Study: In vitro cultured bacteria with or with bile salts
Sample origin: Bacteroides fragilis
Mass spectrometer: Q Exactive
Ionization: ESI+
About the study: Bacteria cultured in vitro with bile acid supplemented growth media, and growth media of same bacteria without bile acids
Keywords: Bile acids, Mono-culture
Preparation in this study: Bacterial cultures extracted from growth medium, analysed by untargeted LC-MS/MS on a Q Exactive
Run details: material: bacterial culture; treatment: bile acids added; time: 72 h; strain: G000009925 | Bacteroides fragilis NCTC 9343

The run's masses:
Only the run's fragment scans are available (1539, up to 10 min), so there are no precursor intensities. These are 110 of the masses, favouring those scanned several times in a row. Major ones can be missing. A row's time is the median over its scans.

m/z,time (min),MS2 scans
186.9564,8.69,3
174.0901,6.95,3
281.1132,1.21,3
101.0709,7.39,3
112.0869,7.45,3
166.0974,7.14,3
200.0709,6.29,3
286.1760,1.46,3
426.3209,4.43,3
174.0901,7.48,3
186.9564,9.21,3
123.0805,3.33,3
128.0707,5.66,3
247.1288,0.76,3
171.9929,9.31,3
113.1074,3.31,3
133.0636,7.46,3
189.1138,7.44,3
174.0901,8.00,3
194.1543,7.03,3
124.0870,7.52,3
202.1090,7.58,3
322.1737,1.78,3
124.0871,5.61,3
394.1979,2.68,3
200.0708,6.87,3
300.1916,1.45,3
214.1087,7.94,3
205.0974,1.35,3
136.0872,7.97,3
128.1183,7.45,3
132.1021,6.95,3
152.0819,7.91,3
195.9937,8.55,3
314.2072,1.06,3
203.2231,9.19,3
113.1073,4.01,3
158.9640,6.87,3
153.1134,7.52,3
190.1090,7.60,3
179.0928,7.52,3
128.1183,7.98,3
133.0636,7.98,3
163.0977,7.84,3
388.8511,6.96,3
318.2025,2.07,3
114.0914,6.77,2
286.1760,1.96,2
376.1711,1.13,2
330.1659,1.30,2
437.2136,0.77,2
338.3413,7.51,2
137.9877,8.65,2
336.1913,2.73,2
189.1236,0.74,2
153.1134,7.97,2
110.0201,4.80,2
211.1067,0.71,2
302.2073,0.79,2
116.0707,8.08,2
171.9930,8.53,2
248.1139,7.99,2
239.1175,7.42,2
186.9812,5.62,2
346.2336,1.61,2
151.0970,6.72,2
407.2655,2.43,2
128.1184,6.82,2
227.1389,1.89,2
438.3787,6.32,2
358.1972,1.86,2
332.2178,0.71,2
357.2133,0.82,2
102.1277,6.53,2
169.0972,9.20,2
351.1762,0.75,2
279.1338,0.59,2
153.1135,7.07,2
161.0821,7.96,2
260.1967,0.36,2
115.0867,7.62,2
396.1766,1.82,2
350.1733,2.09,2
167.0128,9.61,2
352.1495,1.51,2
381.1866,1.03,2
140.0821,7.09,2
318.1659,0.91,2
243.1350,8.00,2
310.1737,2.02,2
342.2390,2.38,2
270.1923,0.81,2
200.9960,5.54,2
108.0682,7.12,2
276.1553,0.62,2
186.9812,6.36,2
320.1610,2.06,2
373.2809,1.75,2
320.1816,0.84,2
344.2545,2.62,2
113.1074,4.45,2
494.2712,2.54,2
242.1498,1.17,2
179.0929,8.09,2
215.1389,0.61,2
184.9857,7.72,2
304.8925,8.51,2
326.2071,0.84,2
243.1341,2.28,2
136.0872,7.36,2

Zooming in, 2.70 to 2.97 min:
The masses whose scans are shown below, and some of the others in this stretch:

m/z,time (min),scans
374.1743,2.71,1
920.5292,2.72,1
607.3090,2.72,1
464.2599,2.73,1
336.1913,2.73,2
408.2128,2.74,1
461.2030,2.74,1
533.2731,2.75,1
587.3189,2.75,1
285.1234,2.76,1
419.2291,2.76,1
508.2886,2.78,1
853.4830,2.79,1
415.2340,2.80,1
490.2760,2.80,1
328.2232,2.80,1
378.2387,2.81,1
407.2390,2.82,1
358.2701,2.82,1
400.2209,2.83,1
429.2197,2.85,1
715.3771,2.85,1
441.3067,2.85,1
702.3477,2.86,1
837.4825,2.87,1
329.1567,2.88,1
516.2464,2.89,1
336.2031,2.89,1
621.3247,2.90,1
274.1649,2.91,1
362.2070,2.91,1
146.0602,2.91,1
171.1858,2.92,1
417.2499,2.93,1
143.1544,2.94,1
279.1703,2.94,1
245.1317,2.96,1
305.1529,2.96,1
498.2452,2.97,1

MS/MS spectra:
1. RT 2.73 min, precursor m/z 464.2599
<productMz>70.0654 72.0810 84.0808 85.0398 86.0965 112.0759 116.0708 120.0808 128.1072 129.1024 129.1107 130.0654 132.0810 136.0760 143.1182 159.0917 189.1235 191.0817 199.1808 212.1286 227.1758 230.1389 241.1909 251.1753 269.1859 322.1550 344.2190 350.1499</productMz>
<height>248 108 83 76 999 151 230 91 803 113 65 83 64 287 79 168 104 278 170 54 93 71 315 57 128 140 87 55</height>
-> By mass alone: 159.0917 C10H11N2+, 143.1182 C7H15N2O+, 136.0760 C8H10NO+, 132.0810 C9H10N+, 130.0654 C9H8N+, 129.1024 C6H13N2O+, 128.1072 C7H14NO+, 120.0808 C8H10N+, 116.0708 C5H10NO2+, 112.0759 C6H10NO+, 86.0965 C5H12N+, 85.0398 C3H5N2O+, 84.0808 C5H10N+, 72.0810 C4H10N+, 70.0654 C4H8N+. Commonly read as 159.0917 (tryptophan immonium), 136.0760 (tyrosine immonium), 86.0965 (leucine or isoleucine immonium), though other structures fit. Ranked ion formulas (unconfirmed): C20H38N3O9+, score 0.23. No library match.

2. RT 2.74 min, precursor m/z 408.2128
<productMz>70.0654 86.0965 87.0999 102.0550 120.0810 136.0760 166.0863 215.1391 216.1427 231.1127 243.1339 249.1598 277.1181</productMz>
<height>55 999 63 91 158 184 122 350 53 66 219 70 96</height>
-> [M+H]+ of C20H29N3O6; a weak lead is Ile-Glu-Phe, CCC(C)C(N)C(=O)NC(CCC(=O)O)C(=O)NC(Cc1ccccc1)C(=O)O or something close to it.
Possible structures for C20H29N3O6 [M+H]+ (probability): Ile-Glu-Phe, CCC(C)C(N)C(=O)NC(CCC(=O)O)C(=O)NC(Cc1ccccc1)C(=O)O: 34% | Leu-Glu-Phe, CC(C)CC(N)C(=O)NC(CCC(=O)O)C(=O)NC(Cc1ccccc1)C(=O)O: 9% | Glu-Ile-Phe, CCC(C)C(NC(=O)C(N)CCC(=O)O)C(=O)NC(Cc1ccccc1)C(=O)O: 4% | other: 53%
Peaks: m/z 70.0654 C4H8N+ | m/z 86.0965 C5H12N+ | m/z 102.0550 C4H8NO2+ | m/z 120.0810 C8H10N+ | m/z 136.0760 C8H10NO+ | m/z 166.0863 C9H12NO2+ | m/z 215.1391 C10H19N2O3+ | m/z 231.1127 C13H15N2O2+ | m/z 243.1339 C11H19N2O4+ | m/z 249.1598 C14H21N2O2+ | m/z 277.1181 C14H17N2O4+

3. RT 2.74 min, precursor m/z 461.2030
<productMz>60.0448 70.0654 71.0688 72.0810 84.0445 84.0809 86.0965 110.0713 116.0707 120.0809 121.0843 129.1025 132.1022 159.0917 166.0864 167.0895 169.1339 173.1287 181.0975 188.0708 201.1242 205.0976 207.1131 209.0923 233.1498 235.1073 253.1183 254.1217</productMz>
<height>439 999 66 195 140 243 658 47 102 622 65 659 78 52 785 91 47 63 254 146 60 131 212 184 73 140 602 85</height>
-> Likely formula C22H28N4O7 ([M+H]+, ion C22H29N4O7+).
Peaks: m/z 60.0448 C2H6NO+ | m/z 70.0654 C4H8N+ | m/z 72.0810 C4H10N+ | m/z 84.0445 C4H6NO+ | m/z 84.0809 C5H10N+ | m/z 86.0965 C5H12N+ | m/z 110.0713 C5H8N3+ | m/z 116.0707 C5H10NO2+ | m/z 120.0809 C8H10N+ | m/z 129.1025 C6H13N2O+ | m/z 132.1022 C6H14NO2+ | m/z 159.0917 C10H11N2+ | m/z 166.0864 C9H12NO2+ | m/z 169.1339 C9H17N2O+ | m/z 173.1287 C8H17N2O2+ | m/z 181.0975 C9H13N2O2+ | m/z 188.0708 C11H10NO2+ | m/z 201.1242 C9H17N2O3+ | m/z 205.0976 C11H13N2O2+ | m/z 207.1131 C11H15N2O2+ | m/z 209.0923 C10H13N2O3+ | m/z 233.1498 C10H21N2O4+ | m/z 235.1073 C12H15N2O3+ | m/z 253.1183 C12H17N2O4+

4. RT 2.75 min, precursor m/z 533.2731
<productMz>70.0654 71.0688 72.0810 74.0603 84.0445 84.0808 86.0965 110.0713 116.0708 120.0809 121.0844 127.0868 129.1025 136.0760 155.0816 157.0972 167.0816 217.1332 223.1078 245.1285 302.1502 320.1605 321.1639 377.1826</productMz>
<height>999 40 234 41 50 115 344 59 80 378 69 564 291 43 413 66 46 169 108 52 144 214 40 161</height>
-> Likely formula C25H36N6O7 ([M+H]+, ion C25H37N6O7+).
Peaks: m/z 70.0654 C4H8N+ | m/z 72.0810 C4H10N+ | m/z 74.0603 C3H8NO+ | m/z 84.0445 C4H6NO+ | m/z 84.0808 C5H10N+ | m/z 86.0965 C5H12N+ | m/z 110.0713 C5H8N3+ | m/z 116.0708 C5H10NO2+ | m/z 120.0809 C8H10N+ | m/z 127.0868 C6H11N2O+ | m/z 129.1025 C6H13N2O+ | m/z 136.0760 C8H10NO+ | m/z 155.0816 C7H11N2O2+ | m/z 157.0972 C7H13N2O2+ | m/z 167.0816 C8H11N2O2+ | m/z 217.1332 C13H17N2O+ | m/z 223.1078 C11H15N2O3+ | m/z 245.1285 C14H17N2O2+ | m/z 302.1502 C16H20N3O3+ | m/z 320.1605 C16H22N3O4+ | m/z 377.1826 C18H25N4O5+

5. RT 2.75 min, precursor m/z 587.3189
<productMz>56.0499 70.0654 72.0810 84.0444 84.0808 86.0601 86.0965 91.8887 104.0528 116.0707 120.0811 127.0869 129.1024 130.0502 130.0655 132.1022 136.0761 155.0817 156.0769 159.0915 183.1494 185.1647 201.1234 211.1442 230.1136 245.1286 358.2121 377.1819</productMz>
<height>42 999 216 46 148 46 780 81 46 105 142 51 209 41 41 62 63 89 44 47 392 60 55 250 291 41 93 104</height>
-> Likely formula C29H42N6O7 ([M+H]+, ion C29H43N6O7+). Likely class: Polypeptides. This scan alone may not settle the call.
Peaks: m/z 56.0499 C3H6N+ | m/z 70.0654 C4H8N+ | m/z 72.0810 C4H10N+ | m/z 84.0444 C4H6NO+ | m/z 84.0808 C5H10N+ | m/z 86.0601 C4H8NO+ | m/z 86.0965 C5H12N+ | m/z 116.0707 C5H10NO2+ | m/z 120.0811 C8H10N+ | m/z 127.0869 C6H11N2O+ | m/z 129.1024 C6H13N2O+ | m/z 130.0502 C5H8NO3+ | m/z 130.0655 C9H8N+ | m/z 132.1022 C6H14NO2+ | m/z 136.0761 C8H10NO+ | m/z 155.0817 C7H11N2O2+ | m/z 156.0769 C6H10N3O2+ | m/z 159.0915 C10H11N2+ | m/z 183.1494 C10H19N2O+ | m/z 185.1647 C10H21N2O+ | m/z 201.1234 C9H17N2O3+ | m/z 211.1442 C11H19N2O2+ | m/z 230.1136 C9H16N3O4+ | m/z 245.1286 C14H17N2O2+ | m/z 358.2121 C20H28N3O3+ | m/z 377.1819 C18H25N4O5+

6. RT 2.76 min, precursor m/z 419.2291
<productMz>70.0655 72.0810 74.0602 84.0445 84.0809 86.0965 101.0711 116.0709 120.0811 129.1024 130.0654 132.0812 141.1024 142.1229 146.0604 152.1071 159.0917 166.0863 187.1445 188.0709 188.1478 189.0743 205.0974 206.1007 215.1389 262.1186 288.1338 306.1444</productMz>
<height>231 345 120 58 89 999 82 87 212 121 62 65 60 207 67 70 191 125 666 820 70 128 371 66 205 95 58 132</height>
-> [M+H]+ of C21H30N4O5; a weak lead is CCC(C)C(N)C(=O)NC(C(=O)NC(Cc1c[nH]c2ccccc12)C(=O)O)C(C)O or something close to it. Likely class: Polypeptides.
Possible structures for C21H30N4O5 [M+H]+ (probability): CCC(C)C(N)C(=O)NC(C(=O)NC(Cc1c[nH]c2ccccc12)C(=O)O)C(C)O: 34% | CCC(C)C(NC(=O)C(N)C(C)O)C(=O)NC(Cc1c[nH]c2ccccc12)C(=O)O: 3% | other: 63%
Peaks: m/z 70.0655 C4H8N+ | m/z 72.0810 C4H10N+ | m/z 74.0602 C3H8NO+ | m/z 84.0445 C4H6NO+ | m/z 84.0809 C5H10N+ | m/z 86.0965 C5H12N+ | m/z 101.0711 C4H9N2O+ | m/z 116.0709 C5H10NO2+ | m/z 120.0811 C8H10N+ | m/z 129.1024 C6H13N2O+ | m/z 130.0654 C9H8N+ | m/z 132.0812 C9H10N+ | m/z 141.1024 C7H13N2O+ | m/z 142.1229 C8H16NO+ | m/z 146.0604 C9H8NO+ | m/z 152.1071 C9H14NO+ | m/z 159.0917 C10H11N2+ | m/z 166.0863 C9H12NO2+ | m/z 187.1445 C9H19N2O2+ | m/z 188.0709 C11H10NO2+ | m/z 205.0974 C11H13N2O2+ | m/z 215.1389 C10H19N2O3+ | m/z 262.1186 C13H16N3O3+ | m/z 288.1338 C15H18N3O3+ | m/z 306.1444 C15H20N3O4+

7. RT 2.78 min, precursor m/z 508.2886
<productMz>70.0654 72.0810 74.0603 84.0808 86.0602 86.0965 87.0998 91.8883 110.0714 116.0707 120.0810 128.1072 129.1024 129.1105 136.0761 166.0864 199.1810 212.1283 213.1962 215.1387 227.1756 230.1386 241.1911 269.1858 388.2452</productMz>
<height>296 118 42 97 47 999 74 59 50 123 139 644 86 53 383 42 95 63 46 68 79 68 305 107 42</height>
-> Tentative composition C22H42N3O10+. Another ion of the same compound would help confirm this.
Peaks: m/z 70.0654 C4H8N+ | m/z 72.0810 C4H10N+ | m/z 74.0603 C3H8NO+ | m/z 84.0808 C5H10N+ | m/z 86.0602 C4H8NO+ | m/z 86.0965 C5H12N+ | m/z 110.0714 C5H8N3+ | m/z 116.0707 C5H10NO2+ | m/z 120.0810 C8H10N+ | m/z 128.1072 C7H14NO+ | m/z 129.1024 C6H13N2O+ | m/z 136.0761 C8H10NO+ | m/z 166.0864 C9H12NO2+ | m/z 199.1810 C11H23N2O+ | m/z 212.1283 C11H18NO3+ | m/z 213.1962 C12H25N2O+ | m/z 215.1387 C10H19N2O3+ | m/z 227.1756 C12H23N2O2+ | m/z 230.1386 C11H20NO4+ | m/z 241.1911 C13H25N2O2+ | m/z 269.1858 C14H25N2O3+ | m/z 388.2452 C18H34N3O6+

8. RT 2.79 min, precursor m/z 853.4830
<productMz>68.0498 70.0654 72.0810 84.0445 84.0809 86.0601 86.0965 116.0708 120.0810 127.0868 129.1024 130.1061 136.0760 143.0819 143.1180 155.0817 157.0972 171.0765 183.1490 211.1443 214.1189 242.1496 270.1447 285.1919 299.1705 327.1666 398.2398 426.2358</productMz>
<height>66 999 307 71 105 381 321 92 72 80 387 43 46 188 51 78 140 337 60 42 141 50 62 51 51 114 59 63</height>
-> By mass alone: 171.0765 C7H11N2O3+, 157.0972 C7H13N2O2+, 155.0817 C7H11N2O2+, 143.1180 C7H15N2O+, 143.0819 C6H11N2O2+, 129.1024 C6H13N2O+, 127.0868 C6H11N2O+, 120.0810 C8H10N+, 116.0708 C5H10NO2+, 86.0965 C5H12N+, 86.0601 C4H8NO+, 84.0809 C5H10N+, 84.0445 C4H6NO+, 72.0810 C4H10N+, 70.0654 C4H8N+, 68.0498 C4H6N+. Commonly read as 86.0965 (leucine or isoleucine immonium), 70.0654 (proline immonium), though other structures fit. Formula: undetermined. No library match.

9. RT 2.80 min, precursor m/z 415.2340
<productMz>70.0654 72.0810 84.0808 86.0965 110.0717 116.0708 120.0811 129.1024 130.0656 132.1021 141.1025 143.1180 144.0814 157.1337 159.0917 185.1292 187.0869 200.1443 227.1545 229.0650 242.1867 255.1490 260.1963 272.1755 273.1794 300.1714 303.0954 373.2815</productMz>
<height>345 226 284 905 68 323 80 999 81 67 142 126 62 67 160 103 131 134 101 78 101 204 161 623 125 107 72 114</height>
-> [M+H]+ of C22H30N4O4; a weak lead is CCC(C)C(NC(=O)C(N)Cc1c[nH]c2ccccc12)C(=O)N1CCCC1C(=O)O or something close to it. Likely class: Carboxylic acids and derivatives.
Peaks: m/z 70.0654 C4H8N+ | m/z 72.0810 C4H10N+ | m/z 84.0808 C5H10N+ | m/z 86.0965 C5H12N+ | m/z 110.0717 C5H8N3+ | m/z 116.0708 C5H10NO2+ | m/z 120.0811 C8H10N+ | m/z 129.1024 C6H13N2O+ | m/z 130.0656 C9H8N+ | m/z 132.1021 C6H14NO2+ | m/z 141.1025 C7H13N2O+ | m/z 143.1180 C7H15N2O+ | m/z 144.0814 C10H10N+ | m/z 157.1337 C8H17N2O+ | m/z 159.0917 C10H11N2+ | m/z 185.1292 C9H17N2O2+ | m/z 187.0869 C11H11N2O+ | m/z 200.1443 C14H18N+ | m/z 227.1545 C15H19N2+ | m/z 242.1867 C12H24N3O2+ | m/z 255.1490 C16H19N2O+ | m/z 260.1963 C12H26N3O3+ | m/z 272.1755 C16H22N3O+ | m/z 300.1714 C17H22N3O2+

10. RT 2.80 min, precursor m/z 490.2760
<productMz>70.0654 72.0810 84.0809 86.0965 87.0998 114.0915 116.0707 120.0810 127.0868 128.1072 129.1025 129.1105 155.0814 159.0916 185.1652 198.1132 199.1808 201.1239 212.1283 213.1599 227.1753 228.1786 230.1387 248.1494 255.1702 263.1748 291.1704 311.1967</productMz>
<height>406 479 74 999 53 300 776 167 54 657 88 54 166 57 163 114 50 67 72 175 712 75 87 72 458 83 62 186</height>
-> Likely formula C22H39N3O9 ([M+H]+, ion C22H40N3O9+). Likely class: Carboxylic acids and derivatives.
Peaks: m/z 70.0654 C4H8N+ | m/z 72.0810 C4H10N+ | m/z 84.0809 C5H10N+ | m/z 86.0965 C5H12N+ | m/z 114.0915 C6H12NO+ | m/z 116.0707 C5H10NO2+ | m/z 120.0810 C8H10N+ | m/z 127.0868 C6H11N2O+ | m/z 128.1072 C7H14NO+ | m/z 129.1025 C6H13N2O+ | m/z 155.0814 C7H11N2O2+ | m/z 159.0916 C10H11N2+ | m/z 185.1652 C10H21N2O+ | m/z 198.1132 C10H16NO3+ | m/z 199.1808 C11H23N2O+ | m/z 201.1239 C9H17N2O3+ | m/z 212.1283 C11H18NO3+ | m/z 213.1599 C11H21N2O2+ | m/z 227.1753 C12H23N2O2+ | m/z 230.1387 C11H20NO4+ | m/z 248.1494 C11H22NO5+ | m/z 255.1702 C13H23N2O3+ | m/z 263.1748 C15H23N2O2+ | m/z 311.1967 C16H27N2O4+

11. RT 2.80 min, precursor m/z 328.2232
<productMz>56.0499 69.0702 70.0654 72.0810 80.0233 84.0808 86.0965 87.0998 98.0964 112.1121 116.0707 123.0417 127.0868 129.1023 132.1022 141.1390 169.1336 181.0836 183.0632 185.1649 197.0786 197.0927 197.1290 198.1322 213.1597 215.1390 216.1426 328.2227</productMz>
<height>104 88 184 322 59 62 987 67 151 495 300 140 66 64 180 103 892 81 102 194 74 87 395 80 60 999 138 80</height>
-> Likely formula C16H29N3O4 ([M+H]+, ion C16H30N3O4+). Likely class: Carboxylic acids and derivatives.
Peaks: m/z 56.0499 C3H6N+ | m/z 69.0702 C5H9+ | m/z 70.0654 C4H8N+ | m/z 72.0810 C4H10N+ | m/z 84.0808 C5H10N+ | m/z 86.0965 C5H12N+ | m/z 98.0964 C6H12N+ | m/z 112.1121 C7H14N+ | m/z 116.0707 C5H10NO2+ | m/z 127.0868 C6H11N2O+ | m/z 129.1023 C6H13N2O+ | m/z 132.1022 C6H14NO2+ | m/z 141.1390 C8H17N2+ | m/z 169.1336 C9H17N2O+ | m/z 183.0632 C7H9N3O3+• | m/z 185.1649 C10H21N2O+ | m/z 197.0927 C9H13N2O3+ | m/z 197.1290 C10H17N2O2+ | m/z 213.1597 C11H21N2O2+ | m/z 215.1390 C10H19N2O3+ | m/z 328.2227 C16H30N3O4+ (precursor)

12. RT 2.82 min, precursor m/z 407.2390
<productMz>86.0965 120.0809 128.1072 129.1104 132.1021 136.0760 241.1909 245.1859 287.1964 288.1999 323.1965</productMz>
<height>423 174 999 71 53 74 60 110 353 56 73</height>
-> Losses from the precursor: C6H10O5 to 245.1859. Ranked ion formulas (unconfirmed): C18H35N2O8+, score 0.54. Assuming C18H35N2O8+: fragments: 323.1965 C17H27N2O4+, 287.1964 C14H27N2O4+, 245.1859 C12H25N2O3+, 241.1909 C13H25N2O2+, 136.0760 C8H10NO+, 132.1021 C6H14NO2+, 128.1072 C7H14NO+, 120.0809 C8H10N+, 86.0965 C5H12N+. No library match.

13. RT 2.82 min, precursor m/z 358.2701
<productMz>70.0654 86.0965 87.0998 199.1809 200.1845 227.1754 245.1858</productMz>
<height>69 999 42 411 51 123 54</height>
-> Likely formula C18H35N3O4 ([M+H]+, ion C18H36N3O4+).
Possible structures for C18H35N3O4 [M+H]+ (probability): Leu-leu-leu, CC(C)CC(N)C(=O)NC(CC(C)C)C(=O)NC(CC(C)C)C(=O)O: 15% | Ile-Ile-Ile, CCC(C)C(N)C(=O)NC(C(=O)NC(C(=O)O)C(C)CC)C(C)CC: 4% | other: 81%
Peaks: m/z 70.0654 C4H8N+ | m/z 86.0965 C5H12N+ | m/z 199.1809 C11H23N2O+ | m/z 227.1754 C12H23N2O2+ | m/z 245.1858 C12H25N2O3+

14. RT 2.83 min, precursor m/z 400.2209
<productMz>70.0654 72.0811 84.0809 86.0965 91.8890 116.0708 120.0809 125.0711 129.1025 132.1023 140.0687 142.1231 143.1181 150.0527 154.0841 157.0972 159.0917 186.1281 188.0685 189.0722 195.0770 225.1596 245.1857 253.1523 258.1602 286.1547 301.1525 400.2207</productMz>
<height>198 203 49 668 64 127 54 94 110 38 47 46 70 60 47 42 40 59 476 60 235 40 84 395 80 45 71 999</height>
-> Likely formula C20H31N3O4 ([M+Na]+, ion C20H31N3NaO4+). This scan alone may not settle the call.
Peaks: m/z 70.0654 C4H8N+ | m/z 72.0811 C4H10N+ | m/z 84.0809 C5H10N+ | m/z 86.0965 C5H12N+ | m/z 116.0708 C5H10NO2+ | m/z 120.0809 C8H10N+ | m/z 125.0711 C6H9N2O+ | m/z 129.1025 C6H13N2O+ | m/z 132.1023 C6H14NO2+ | m/z 140.0687 C5H11NNaO2+ | m/z 142.1231 C8H16NO+ | m/z 143.1181 C7H15N2O+ | m/z 150.0527 C6H9NNaO2+ | m/z 154.0841 C6H13NNaO2+ | m/z 157.0972 C7H13N2O2+ | m/z 159.0917 C10H11N2+ | m/z 186.1281 C13H16N+ | m/z 188.0685 C9H11NNaO2+ | m/z 195.0770 C9H11N2O3+ | m/z 225.1596 C12H21N2O2+ | m/z 245.1857 C12H25N2O3+ | m/z 253.1523 C11H22N2NaO3+ | m/z 258.1602 C15H20N3O+ | m/z 286.1547 C16H20N3O2+ | m/z 301.1525 C15H22N2NaO3+ (C5H9NO lost) | m/z 400.2207 C20H31N3NaO4+ (precursor)

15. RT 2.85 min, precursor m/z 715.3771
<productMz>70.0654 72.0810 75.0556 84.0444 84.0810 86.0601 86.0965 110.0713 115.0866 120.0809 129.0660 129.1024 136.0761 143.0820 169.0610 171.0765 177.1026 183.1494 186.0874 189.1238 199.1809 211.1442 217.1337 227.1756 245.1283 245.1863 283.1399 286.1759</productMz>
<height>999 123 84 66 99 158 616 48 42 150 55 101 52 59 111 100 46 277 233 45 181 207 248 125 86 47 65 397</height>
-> Tentative composition C34H51N8O9+.
Peaks: m/z 70.0654 C4H8N+ | m/z 72.0810 C4H10N+ | m/z 75.0556 C2H7N2O+ | m/z 84.0444 C4H6NO+ | m/z 84.0810 C5H10N+ | m/z 86.0601 C4H8NO+ | m/z 86.0965 C5H12N+ | m/z 110.0713 C5H8N3+ | m/z 115.0866 C5H11N2O+ | m/z 120.0809 C8H10N+ | m/z 129.0660 C5H9N2O2+ | m/z 129.1024 C6H13N2O+ | m/z 136.0761 C8H10NO+ | m/z 143.0820 C6H11N2O2+ | m/z 169.0610 C7H9N2O3+ | m/z 171.0765 C7H11N2O3+ | m/z 177.1026 C10H13N2O+ | m/z 183.1494 C10H19N2O+ | m/z 186.0874 C7H12N3O3+ | m/z 189.1238 C8H17N2O3+ | m/z 199.1809 C11H23N2O+ | m/z 211.1442 C11H19N2O2+ | m/z 217.1337 C13H17N2O+ | m/z 227.1756 C12H23N2O2+ | m/z 245.1283 C14H17N2O2+ | m/z 245.1863 C12H25N2O3+ | m/z 286.1759 C13H24N3O4+

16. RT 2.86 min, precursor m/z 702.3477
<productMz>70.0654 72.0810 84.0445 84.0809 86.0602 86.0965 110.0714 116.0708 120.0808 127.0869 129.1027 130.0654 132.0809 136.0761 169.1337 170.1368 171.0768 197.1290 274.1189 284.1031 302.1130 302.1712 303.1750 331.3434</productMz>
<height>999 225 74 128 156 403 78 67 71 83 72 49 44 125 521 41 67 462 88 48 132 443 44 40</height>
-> Likely formula C33H47N7O10 ([M+H]+, ion C33H48N7O10+).
Possible structures for C33H47N7O10 [M+H]+ (probability): CC(C)C(NC(=O)C1CCCN1C(=O)C(NC(=O)C(Cc1c[nH]c2ccccc12)NC(=O)C(N)CC(=O)O)C(C)C)C(=O)NC(CO)C(=O)O (in silico): 10% | other: 90%
Peaks: m/z 70.0654 C4H8N+ | m/z 72.0810 C4H10N+ | m/z 84.0445 C4H6NO+ | m/z 84.0809 C5H10N+ | m/z 86.0602 C4H8NO+ | m/z 86.0965 C5H12N+ | m/z 110.0714 C5H8N3+ | m/z 116.0708 C5H10NO2+ | m/z 120.0808 C8H10N+ | m/z 127.0869 C6H11N2O+ | m/z 129.1027 C6H13N2O+ | m/z 130.0654 C9H8N+ | m/z 132.0809 C9H10N+ | m/z 136.0761 C8H10NO+ | m/z 169.1337 C9H17N2O+ | m/z 171.0768 C7H11N2O3+ | m/z 197.1290 C10H17N2O2+ | m/z 274.1189 C14H16N3O3+ | m/z 284.1031 C15H14N3O3+ | m/z 302.1130 C15H16N3O4+ | m/z 302.1712 C13H24N3O5+

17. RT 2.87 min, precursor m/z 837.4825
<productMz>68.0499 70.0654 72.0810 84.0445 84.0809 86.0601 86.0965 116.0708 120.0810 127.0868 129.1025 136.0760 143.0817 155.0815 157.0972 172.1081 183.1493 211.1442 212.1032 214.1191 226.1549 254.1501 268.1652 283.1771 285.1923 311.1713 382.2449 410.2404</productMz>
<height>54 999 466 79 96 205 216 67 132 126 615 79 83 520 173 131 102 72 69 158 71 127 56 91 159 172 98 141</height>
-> By mass alone: 172.1081 C7H14N3O2+, 157.0972 C7H13N2O2+, 155.0815 C7H11N2O2+, 143.0817 C6H11N2O2+, 136.0760 C8H10NO+, 129.1025 C6H13N2O+, 127.0868 C6H11N2O+, 120.0810 C8H10N+, 116.0708 C5H10NO2+, 86.0965 C5H12N+, 86.0601 C4H8NO+, 84.0809 C5H10N+, 84.0445 C4H6NO+, 72.0810 C4H10N+, 70.0654 C4H8N+, 68.0499 C4H6N+. Commonly read as 86.0965 (leucine or isoleucine immonium), 70.0654 (proline immonium), though other structures fit. Formula: undetermined. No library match.

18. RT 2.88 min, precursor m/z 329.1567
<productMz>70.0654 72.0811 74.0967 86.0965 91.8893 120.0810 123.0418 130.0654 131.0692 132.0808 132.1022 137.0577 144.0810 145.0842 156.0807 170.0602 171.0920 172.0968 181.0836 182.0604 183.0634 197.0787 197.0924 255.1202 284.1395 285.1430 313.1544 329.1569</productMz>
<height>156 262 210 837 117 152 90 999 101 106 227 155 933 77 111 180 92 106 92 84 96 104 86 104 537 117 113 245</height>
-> By mass alone: 172.0968 C8H14NO3+, 156.0807 C11H10N+, 144.0810 C10H10N+, 132.1022 C6H14NO2+, 132.0808 C9H10N+, 120.0810 C8H10N+, 86.0965 C5H12N+, 74.0967 C4H12N+, 72.0811 C4H10N+, 70.0654 C4H8N+. Commonly read as 120.0810 (phenylalanine immonium), 86.0965 (leucine or isoleucine immonium), 70.0654 (proline immonium), though other structures fit. Formula: undetermined. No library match.

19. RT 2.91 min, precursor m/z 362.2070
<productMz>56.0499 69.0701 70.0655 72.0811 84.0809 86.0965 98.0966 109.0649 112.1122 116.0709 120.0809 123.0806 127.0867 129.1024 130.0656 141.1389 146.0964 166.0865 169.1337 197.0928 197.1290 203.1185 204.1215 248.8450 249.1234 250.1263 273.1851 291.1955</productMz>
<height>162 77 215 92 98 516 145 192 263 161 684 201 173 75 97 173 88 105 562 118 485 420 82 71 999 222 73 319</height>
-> Likely formula C19H27N3O4 ([M+H]+, ion C19H28N3O4+). This scan alone may not settle the call.
Peaks: m/z 56.0499 C3H6N+ | m/z 69.0701 C5H9+ | m/z 70.0655 C4H8N+ | m/z 72.0811 C4H10N+ | m/z 84.0809 C5H10N+ | m/z 86.0965 C5H12N+ | m/z 98.0966 C6H12N+ | m/z 109.0649 C7H9O+ | m/z 112.1122 C7H14N+ | m/z 116.0709 C5H10NO2+ | m/z 120.0809 C8H10N+ | m/z 123.0806 C8H11O+ | m/z 127.0867 C6H11N2O+ | m/z 129.1024 C6H13N2O+ | m/z 130.0656 C9H8N+ | m/z 141.1389 C8H17N2+ | m/z 146.0964 C10H12N+ | m/z 166.0865 C9H12NO2+ | m/z 169.1337 C9H17N2O+ | m/z 197.0928 C9H13N2O3+ | m/z 197.1290 C10H17N2O2+ | m/z 203.1185 C12H15N2O+ | m/z 249.1234 C13H17N2O3+ | m/z 273.1851 C18H25O2+ (CH3N3O2 lost) | m/z 291.1955 C18H27O3+ (CHN3O lost)

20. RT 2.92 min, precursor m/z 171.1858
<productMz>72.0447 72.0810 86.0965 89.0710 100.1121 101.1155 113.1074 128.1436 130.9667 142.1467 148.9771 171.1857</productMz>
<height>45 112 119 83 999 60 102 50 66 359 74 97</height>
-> Likely formula C10H22N2 ([M+H]+, ion C10H23N2+).
Possible structures for C10H22N2 [M+H]+ (probability): N,N,N',N'-tetraethylethene-1,2-diamine, CCN(C=CN(CC)CC)CC: 17% | other: 83%
Peaks: m/z 72.0810 C4H10N+ (C6H13N lost) | m/z 86.0965 C5H12N+ (C5H11N lost) | m/z 100.1121 C6H14N+ (C4H9N lost) | m/z 113.1074 C6H13N2+ (C4H10 lost) | m/z 128.1436 C8H18N+ (C2H5N lost) | m/z 171.1857 C10H23N2+ (precursor)

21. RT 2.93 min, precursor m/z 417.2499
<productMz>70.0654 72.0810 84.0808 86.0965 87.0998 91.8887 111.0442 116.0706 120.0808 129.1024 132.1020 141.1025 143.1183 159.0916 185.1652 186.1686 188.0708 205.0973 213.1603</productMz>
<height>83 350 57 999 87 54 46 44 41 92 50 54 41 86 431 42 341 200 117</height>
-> [M+H]+ of C22H32N4O4; a weak lead is CCC(C)C(N)C(=O)NC(C(=O)NC(Cc1c[nH]c2ccccc12)C(=O)O)C(C)C or something close to it. Likely class: Polypeptides.
Possible structures for C22H32N4O4 [M+H]+ (probability): CCC(C)C(N)C(=O)NC(C(=O)NC(Cc1c[nH]c2ccccc12)C(=O)O)C(C)C: 15% | CCC(C)C(NC(=O)C(N)C(C)C)C(=O)NC(Cc1c[nH]c2ccccc12)C(=O)O: 8% | CC(C)CC(N)C(=O)NC(C(=O)NC(Cc1c[nH]c2ccccc12)C(=O)O)C(C)C: 8% | other: 69%
Peaks: m/z 70.0654 C4H8N+ | m/z 72.0810 C4H10N+ | m/z 84.0808 C5H10N+ | m/z 86.0965 C5H12N+ | m/z 111.0442 C6H7O2+ | m/z 116.0706 C5H10NO2+ | m/z 120.0808 C8H10N+ | m/z 129.1024 C6H13N2O+ | m/z 132.1020 C6H14NO2+ | m/z 141.1025 C7H13N2O+ | m/z 143.1183 C7H15N2O+ | m/z 159.0916 C10H11N2+ | m/z 185.1652 C10H21N2O+ | m/z 188.0708 C11H10NO2+ | m/z 205.0973 C11H13N2O2+ | m/z 213.1603 C11H21N2O2+

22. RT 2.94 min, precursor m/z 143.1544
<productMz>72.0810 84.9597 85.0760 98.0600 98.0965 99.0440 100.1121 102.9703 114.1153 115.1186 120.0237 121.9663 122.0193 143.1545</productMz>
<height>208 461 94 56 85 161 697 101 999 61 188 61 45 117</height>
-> Likely formula C8H18N2 ([M+H]+, ion C8H19N2+).
Peaks: m/z 72.0810 C4H10N+ (C4H9N lost) | m/z 85.0760 C4H9N2+ (C4H10 lost) | m/z 98.0965 C6H12N+ (C2H7N lost) | m/z 100.1121 C6H14N+ (C2H5N lost) | m/z 143.1545 C8H19N2+ (precursor)

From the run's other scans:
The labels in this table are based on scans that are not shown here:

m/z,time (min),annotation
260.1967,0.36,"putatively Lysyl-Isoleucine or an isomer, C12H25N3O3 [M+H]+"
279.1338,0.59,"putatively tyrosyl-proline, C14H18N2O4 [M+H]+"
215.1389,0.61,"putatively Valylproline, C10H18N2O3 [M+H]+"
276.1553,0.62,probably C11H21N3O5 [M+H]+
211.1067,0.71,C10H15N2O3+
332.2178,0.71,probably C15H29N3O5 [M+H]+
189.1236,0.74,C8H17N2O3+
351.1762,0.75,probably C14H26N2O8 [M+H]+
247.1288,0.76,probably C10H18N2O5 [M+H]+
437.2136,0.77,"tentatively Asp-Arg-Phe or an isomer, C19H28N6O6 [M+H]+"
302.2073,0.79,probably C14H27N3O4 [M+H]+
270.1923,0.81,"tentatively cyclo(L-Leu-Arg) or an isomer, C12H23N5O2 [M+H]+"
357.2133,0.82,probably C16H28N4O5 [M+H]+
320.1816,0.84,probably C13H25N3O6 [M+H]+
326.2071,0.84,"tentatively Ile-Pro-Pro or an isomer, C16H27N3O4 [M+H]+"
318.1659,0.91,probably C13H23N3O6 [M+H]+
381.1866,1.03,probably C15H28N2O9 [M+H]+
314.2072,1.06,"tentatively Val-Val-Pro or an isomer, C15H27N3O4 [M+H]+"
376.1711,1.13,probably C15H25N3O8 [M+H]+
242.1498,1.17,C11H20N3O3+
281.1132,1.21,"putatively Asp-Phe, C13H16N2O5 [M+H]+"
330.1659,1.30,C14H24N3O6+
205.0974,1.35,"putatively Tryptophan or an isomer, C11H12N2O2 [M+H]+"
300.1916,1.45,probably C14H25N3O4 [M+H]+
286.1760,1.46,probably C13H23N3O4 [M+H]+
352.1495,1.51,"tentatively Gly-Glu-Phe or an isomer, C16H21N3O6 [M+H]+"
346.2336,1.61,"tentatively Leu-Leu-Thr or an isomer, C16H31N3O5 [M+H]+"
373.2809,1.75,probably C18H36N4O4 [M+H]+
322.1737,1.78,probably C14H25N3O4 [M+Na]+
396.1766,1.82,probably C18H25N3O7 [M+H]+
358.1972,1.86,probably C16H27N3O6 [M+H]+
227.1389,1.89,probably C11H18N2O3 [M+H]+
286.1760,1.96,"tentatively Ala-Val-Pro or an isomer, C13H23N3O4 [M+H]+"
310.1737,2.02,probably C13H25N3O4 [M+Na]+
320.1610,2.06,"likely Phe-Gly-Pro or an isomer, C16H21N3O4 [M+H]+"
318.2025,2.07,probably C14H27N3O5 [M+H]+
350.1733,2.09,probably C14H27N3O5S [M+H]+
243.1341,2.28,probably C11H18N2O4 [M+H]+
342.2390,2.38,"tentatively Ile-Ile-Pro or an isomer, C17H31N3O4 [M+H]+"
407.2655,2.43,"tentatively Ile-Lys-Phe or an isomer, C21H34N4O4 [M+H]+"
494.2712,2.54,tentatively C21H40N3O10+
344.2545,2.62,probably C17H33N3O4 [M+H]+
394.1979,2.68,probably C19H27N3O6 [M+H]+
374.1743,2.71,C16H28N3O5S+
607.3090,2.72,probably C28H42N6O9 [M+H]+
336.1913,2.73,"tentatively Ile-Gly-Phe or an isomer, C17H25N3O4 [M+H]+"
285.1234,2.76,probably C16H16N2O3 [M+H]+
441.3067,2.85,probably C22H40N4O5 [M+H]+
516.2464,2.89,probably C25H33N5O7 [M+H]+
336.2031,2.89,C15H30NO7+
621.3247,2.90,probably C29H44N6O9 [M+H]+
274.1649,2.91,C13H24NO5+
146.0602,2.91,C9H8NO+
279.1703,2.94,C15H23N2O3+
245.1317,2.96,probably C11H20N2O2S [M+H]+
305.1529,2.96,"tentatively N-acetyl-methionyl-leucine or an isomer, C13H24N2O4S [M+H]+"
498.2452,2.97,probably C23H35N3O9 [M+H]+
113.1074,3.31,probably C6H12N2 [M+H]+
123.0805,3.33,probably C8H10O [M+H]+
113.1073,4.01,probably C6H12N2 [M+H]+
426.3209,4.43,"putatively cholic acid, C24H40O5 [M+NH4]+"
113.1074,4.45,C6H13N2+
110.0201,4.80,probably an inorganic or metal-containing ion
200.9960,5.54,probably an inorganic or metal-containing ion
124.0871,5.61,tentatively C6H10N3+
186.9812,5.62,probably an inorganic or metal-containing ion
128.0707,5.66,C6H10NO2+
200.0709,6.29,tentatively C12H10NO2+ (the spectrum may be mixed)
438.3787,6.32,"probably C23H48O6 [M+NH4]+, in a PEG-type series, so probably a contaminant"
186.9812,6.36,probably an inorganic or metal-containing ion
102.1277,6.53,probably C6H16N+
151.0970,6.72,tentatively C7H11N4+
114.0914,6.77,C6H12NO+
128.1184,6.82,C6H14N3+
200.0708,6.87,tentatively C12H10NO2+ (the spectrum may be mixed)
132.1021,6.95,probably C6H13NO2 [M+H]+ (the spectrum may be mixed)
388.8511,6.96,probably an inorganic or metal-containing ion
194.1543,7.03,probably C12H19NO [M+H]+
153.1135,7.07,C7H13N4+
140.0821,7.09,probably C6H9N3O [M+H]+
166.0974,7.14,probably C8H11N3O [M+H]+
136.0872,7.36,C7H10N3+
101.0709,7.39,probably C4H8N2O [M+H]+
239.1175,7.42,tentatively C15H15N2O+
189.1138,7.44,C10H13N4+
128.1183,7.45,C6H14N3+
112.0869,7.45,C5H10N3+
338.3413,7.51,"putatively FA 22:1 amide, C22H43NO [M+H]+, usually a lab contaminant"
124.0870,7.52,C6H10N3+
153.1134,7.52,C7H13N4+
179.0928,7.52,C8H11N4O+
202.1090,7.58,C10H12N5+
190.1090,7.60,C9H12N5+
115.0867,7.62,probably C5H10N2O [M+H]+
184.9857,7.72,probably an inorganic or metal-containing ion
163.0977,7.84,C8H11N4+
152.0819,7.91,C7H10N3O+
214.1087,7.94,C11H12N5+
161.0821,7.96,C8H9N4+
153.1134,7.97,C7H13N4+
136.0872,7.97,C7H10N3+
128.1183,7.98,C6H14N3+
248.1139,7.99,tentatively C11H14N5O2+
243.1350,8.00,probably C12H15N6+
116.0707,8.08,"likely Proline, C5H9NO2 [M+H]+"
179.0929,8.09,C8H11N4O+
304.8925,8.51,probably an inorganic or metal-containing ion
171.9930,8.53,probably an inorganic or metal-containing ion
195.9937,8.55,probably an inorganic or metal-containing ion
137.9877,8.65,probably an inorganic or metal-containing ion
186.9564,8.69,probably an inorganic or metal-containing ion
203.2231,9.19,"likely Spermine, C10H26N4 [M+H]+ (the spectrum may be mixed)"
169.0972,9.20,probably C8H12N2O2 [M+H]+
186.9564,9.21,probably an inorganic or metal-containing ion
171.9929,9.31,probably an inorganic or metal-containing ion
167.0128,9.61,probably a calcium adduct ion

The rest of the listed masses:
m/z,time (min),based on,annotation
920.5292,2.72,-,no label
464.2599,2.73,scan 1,no label
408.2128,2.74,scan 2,"tentatively Ile-Glu-Phe or an isomer, C20H29N3O6 [M+H]+"
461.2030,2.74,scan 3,probably C22H28N4O7 [M+H]+
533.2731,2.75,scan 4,probably C25H36N6O7 [M+H]+
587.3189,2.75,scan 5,probably C29H42N6O7 [M+H]+
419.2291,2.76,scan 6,"tentatively CCC(C)C(N)C(=O)NC(C(=O)NC(Cc1c[nH]c2ccccc12)C(=O)O)C(C)O or an isomer, C21H30N4O5 [M+H]+"
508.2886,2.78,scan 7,tentatively C22H42N3O10+
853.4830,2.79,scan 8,no label
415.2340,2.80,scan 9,"tentatively CCC(C)C(NC(=O)C(N)Cc1c[nH]c2ccccc12)C(=O)N1CCCC1C(=O)O or an isomer, C22H30N4O4 [M+H]+"
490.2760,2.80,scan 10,probably C22H39N3O9 [M+H]+
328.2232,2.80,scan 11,probably C16H29N3O4 [M+H]+
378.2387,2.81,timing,probably [M+H]+ of the molecule that gives 400.2209 (C20H31N3O4)
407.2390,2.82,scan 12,no label
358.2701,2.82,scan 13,probably C18H35N3O4 [M+H]+
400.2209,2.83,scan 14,probably C20H31N3O4 [M+Na]+
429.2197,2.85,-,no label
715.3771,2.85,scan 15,tentatively C34H51N8O9+
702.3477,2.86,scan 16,probably C33H47N7O10 [M+H]+
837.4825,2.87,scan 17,no label
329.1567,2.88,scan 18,no label
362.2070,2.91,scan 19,probably C19H27N3O4 [M+H]+
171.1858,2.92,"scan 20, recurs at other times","probably C10H22N2 [M+H]+ (perhaps background, or a peak's tail)"
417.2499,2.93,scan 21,"tentatively CCC(C)C(N)C(=O)NC(C(=O)NC(Cc1c[nH]c2ccccc12)C(=O)O)C(C)C or an isomer, C22H32N4O4 [M+H]+"
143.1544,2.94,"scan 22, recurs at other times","probably C8H18N2 [M+H]+ (perhaps background, or a peak's tail)"
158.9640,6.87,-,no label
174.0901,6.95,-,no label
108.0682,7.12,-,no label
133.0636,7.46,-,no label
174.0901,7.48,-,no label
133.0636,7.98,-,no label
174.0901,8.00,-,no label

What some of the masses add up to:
- At 2.83 min, 2 masses probably come from one molecule, C20H31N3O4: 400.2209 [M+Na]+ and 378.2387 [M+H]+.